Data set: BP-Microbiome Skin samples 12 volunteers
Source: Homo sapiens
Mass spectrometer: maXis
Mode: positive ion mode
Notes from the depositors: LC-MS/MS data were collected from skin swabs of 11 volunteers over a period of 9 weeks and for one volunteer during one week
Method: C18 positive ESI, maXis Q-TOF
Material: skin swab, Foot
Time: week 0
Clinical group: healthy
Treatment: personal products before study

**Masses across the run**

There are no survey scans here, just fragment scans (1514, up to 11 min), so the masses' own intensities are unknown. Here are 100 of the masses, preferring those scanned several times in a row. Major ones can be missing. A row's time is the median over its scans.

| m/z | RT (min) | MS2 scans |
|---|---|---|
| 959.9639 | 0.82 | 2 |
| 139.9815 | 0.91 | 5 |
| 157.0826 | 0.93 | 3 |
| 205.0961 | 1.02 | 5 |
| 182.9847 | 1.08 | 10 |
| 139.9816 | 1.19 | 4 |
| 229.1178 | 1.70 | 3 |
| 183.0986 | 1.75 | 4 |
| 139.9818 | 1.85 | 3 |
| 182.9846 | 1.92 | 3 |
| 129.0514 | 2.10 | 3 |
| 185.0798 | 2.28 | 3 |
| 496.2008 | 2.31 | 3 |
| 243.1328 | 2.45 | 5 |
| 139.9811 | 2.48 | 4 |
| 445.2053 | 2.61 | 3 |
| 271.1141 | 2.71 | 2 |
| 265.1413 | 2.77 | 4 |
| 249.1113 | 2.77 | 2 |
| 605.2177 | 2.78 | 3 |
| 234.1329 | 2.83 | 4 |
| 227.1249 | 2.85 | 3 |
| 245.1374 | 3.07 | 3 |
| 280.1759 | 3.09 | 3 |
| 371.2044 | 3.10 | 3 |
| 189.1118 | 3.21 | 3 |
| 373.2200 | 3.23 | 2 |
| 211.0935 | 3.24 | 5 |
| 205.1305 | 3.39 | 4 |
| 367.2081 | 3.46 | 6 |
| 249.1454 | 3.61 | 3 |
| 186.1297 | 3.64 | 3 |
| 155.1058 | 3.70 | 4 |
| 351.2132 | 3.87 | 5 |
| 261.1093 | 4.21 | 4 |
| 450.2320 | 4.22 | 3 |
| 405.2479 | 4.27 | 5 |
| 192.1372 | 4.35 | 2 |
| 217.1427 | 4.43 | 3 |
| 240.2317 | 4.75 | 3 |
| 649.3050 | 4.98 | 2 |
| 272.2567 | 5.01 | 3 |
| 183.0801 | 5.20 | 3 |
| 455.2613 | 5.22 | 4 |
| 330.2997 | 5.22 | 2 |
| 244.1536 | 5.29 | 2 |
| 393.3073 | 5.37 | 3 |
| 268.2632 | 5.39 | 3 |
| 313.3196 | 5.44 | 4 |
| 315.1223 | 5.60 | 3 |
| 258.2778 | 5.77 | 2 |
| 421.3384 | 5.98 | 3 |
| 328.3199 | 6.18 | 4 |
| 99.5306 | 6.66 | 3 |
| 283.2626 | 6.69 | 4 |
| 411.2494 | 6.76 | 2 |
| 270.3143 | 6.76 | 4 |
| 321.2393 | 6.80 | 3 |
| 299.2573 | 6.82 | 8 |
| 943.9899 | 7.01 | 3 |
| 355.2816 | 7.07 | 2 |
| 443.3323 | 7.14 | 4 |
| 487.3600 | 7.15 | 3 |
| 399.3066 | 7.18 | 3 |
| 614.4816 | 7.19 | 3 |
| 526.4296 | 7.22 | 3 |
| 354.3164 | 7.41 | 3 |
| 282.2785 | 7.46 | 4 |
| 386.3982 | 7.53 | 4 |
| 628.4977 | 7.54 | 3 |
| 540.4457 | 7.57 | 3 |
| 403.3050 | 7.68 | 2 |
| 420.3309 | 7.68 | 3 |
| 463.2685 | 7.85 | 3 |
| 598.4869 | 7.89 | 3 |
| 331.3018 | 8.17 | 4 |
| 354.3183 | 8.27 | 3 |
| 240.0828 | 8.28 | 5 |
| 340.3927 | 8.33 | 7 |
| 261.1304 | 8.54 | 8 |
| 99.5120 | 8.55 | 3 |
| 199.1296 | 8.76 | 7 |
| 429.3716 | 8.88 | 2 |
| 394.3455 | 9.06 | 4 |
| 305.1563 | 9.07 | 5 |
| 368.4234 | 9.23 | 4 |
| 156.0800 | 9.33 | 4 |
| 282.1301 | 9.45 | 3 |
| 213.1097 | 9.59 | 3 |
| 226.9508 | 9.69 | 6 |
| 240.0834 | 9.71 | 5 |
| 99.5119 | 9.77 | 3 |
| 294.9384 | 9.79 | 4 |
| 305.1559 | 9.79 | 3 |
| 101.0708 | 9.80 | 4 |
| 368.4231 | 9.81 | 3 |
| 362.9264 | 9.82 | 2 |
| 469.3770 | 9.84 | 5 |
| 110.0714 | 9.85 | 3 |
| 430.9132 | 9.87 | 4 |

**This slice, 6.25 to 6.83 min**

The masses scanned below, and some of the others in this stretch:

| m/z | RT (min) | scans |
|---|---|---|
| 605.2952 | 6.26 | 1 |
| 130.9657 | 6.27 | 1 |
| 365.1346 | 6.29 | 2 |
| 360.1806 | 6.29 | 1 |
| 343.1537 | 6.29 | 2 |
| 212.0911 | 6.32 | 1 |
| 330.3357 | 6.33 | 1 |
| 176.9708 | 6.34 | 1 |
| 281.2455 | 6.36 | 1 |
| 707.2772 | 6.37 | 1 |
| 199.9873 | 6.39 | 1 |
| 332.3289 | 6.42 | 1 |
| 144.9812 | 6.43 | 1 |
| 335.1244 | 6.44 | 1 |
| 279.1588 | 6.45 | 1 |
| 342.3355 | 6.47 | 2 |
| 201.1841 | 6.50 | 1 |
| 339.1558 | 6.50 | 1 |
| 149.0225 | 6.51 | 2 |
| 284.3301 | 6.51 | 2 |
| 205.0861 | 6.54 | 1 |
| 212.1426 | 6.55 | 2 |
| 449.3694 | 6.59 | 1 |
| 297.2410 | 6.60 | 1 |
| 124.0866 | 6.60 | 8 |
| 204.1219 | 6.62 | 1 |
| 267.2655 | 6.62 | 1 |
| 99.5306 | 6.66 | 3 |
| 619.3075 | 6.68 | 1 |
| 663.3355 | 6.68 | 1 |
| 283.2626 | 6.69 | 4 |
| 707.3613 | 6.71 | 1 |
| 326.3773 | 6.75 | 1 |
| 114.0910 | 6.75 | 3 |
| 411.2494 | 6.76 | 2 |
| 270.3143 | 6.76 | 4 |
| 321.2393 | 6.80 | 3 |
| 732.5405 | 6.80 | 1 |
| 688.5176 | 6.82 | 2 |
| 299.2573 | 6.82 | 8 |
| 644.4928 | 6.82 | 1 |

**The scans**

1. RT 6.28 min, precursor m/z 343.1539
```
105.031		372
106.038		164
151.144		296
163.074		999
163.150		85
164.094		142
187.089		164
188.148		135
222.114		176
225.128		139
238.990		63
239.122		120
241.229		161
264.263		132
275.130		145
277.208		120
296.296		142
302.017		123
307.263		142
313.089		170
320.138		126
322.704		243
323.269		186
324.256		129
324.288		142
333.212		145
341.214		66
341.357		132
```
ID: Ion formula probably C20H23O5+. Much of the strong signal is not assigned to this ion.

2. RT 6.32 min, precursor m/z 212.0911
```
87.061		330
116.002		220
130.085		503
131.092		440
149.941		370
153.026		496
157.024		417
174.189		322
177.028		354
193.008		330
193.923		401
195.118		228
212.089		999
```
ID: Ion formula probably C8H15NNaO4+. This ion alone may not settle the call. Much of the strong signal is not assigned to this ion.

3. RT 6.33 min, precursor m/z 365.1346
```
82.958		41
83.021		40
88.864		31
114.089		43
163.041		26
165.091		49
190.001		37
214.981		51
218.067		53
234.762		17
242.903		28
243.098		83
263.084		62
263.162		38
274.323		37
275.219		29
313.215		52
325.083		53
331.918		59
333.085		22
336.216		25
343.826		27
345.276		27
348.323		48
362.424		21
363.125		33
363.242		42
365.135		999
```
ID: The ion is C20H22NaO5+. This ion alone may not settle the call.

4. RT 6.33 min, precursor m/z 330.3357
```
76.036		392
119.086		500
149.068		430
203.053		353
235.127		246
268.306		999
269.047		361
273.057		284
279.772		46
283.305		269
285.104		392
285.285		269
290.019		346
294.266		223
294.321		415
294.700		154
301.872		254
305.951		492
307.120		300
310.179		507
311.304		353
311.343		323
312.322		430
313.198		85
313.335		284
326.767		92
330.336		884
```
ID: Ion formula probably C20H44NO2+. This scan alone may not settle the call. Much of the strong signal is not assigned to this ion.

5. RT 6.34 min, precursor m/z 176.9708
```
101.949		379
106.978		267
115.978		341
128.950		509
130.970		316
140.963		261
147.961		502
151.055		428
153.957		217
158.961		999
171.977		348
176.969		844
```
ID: [M+H]+ of CH6O6P2; best candidate, uncertain: Medronic acid, O=P(O)(O)CP(=O)(O)O.

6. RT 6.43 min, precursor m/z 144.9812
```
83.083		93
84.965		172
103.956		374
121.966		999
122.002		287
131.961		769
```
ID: Likely inorganic or metal-containing ion. (p = 0.80)

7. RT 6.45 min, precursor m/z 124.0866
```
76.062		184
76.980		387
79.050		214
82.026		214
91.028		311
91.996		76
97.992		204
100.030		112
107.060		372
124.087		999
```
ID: Ion formula probably C6H10N3+.

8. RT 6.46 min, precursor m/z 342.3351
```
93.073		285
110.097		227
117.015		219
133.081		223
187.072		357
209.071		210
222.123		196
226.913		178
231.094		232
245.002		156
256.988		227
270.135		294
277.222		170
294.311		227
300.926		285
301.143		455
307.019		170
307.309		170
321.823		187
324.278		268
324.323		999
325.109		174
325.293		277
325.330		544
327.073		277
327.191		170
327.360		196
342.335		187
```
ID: Ion formula probably C21H44NO2+. This scan alone may not settle the call. Much of the strong signal is not assigned to this ion.

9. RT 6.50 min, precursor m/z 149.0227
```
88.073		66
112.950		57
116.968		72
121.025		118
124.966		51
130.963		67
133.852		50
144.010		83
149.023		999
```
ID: Ion formula probably C8H5O3+. This scan alone may not settle the call.

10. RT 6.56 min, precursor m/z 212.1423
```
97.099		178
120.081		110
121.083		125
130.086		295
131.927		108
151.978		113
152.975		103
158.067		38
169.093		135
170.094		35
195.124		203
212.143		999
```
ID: Ion formula probably C15H18N+. This scan alone may not settle the call.

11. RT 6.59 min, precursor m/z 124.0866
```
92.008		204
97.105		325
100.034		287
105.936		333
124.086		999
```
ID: Ion formula probably C6H10N3+. This scan alone may not settle the call.

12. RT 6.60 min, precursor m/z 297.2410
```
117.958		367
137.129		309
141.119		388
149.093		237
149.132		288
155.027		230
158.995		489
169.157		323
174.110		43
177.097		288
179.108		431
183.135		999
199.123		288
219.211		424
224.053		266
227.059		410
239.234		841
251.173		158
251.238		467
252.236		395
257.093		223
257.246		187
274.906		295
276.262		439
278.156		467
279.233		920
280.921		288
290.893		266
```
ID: The ion is C18H33O3+. This scan alone may not settle the call. Much of the strong signal is not assigned to this ion.

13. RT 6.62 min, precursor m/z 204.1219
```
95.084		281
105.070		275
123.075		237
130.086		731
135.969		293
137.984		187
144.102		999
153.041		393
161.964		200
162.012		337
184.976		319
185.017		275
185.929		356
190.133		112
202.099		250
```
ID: Ion formula probably C9H18NO4+. The call may need more than this one scan.

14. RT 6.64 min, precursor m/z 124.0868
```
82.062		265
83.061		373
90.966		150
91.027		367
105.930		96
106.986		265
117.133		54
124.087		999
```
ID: Ion formula probably C6H10N3+.

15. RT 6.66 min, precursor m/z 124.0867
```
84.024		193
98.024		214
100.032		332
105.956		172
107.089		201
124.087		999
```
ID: Ion formula probably C6H10N3+. This scan alone may not settle the call.

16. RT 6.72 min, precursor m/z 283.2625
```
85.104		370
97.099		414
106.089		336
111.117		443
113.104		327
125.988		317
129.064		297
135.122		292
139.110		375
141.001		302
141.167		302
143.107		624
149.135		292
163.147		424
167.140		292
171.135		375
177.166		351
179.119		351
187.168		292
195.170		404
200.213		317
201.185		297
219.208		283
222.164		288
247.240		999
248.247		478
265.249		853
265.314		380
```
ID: The ion is C18H35O2+. Much of the strong signal is not assigned to this ion.

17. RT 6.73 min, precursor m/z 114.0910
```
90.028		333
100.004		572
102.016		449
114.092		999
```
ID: Ion formula probably C6H12NO+. This scan alone may not settle the call. Much of the strong signal is not assigned to this ion.

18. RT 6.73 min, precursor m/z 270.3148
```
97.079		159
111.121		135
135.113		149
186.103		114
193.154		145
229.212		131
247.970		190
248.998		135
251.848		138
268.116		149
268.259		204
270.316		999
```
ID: Ion formula probably C18H40N+. This scan alone may not settle the call. Much of the strong signal is not assigned to this ion.

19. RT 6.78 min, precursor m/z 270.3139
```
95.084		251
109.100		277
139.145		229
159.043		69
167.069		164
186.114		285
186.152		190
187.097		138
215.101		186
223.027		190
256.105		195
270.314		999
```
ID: Ion formula probably C18H40N+. This scan alone may not settle the call.

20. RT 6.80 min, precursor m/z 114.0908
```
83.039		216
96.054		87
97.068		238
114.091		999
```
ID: The ion is C6H12NO+. This scan alone may not settle the call.

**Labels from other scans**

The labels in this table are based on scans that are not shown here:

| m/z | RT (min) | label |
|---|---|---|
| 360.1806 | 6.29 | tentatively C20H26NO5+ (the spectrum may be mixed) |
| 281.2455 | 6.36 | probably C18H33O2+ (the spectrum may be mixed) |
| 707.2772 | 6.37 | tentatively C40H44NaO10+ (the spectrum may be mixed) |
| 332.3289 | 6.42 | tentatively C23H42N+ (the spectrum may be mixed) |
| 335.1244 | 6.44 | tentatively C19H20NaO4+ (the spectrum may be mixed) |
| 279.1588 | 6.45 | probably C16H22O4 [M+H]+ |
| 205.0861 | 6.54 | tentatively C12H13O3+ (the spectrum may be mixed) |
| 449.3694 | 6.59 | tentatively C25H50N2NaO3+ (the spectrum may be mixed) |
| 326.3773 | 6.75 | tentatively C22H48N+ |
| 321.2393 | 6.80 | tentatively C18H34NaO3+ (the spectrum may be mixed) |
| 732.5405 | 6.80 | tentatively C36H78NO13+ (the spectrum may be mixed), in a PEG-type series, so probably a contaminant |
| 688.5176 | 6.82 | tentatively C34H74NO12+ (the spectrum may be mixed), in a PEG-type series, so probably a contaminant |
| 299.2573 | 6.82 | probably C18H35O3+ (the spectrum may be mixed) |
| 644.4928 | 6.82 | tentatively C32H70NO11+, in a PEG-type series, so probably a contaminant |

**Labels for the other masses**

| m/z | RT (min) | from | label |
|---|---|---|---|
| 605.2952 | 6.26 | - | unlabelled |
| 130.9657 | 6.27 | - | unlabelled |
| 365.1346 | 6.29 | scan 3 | probably C20H22NaO5+ |
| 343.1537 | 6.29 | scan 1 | tentatively C20H23O5+ (the spectrum may be mixed) |
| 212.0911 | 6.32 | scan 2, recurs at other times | tentatively C8H15NNaO4+ (the spectrum may be mixed) (perhaps background, or a peak's tail) |
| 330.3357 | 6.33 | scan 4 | tentatively C20H44NO2+ (the spectrum may be mixed) |
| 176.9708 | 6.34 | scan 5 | tentatively Medronic acid, CH6O6P2 [M+H]+ |
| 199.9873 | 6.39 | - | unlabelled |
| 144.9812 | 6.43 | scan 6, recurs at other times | probably an inorganic or metal-containing ion (perhaps background, or a peak's tail) |
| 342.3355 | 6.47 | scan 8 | tentatively C21H44NO2+ (the spectrum may be mixed) |
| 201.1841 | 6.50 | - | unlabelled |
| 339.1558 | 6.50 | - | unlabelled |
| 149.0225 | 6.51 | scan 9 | tentatively C8H5O3+ |
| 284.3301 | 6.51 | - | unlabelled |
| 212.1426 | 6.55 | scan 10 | tentatively C15H18N+ |
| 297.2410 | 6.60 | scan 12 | probably C18H33O3+ (the spectrum may be mixed) |
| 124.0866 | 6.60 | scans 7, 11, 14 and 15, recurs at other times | tentatively C6H10N3+ (perhaps background, or a peak's tail) |
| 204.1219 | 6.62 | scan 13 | tentatively C9H18NO4+ |
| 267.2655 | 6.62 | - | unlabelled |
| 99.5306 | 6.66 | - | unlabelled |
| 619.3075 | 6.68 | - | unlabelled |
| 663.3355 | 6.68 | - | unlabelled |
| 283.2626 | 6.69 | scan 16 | probably C18H35O2+ (the spectrum may be mixed) |
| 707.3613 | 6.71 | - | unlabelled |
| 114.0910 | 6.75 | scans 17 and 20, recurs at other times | tentatively C6H12NO+ (the spectrum may be mixed) (perhaps background, or a peak's tail) |
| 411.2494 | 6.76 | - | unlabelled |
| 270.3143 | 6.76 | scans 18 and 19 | tentatively C18H40N+ (the spectrum may be mixed) |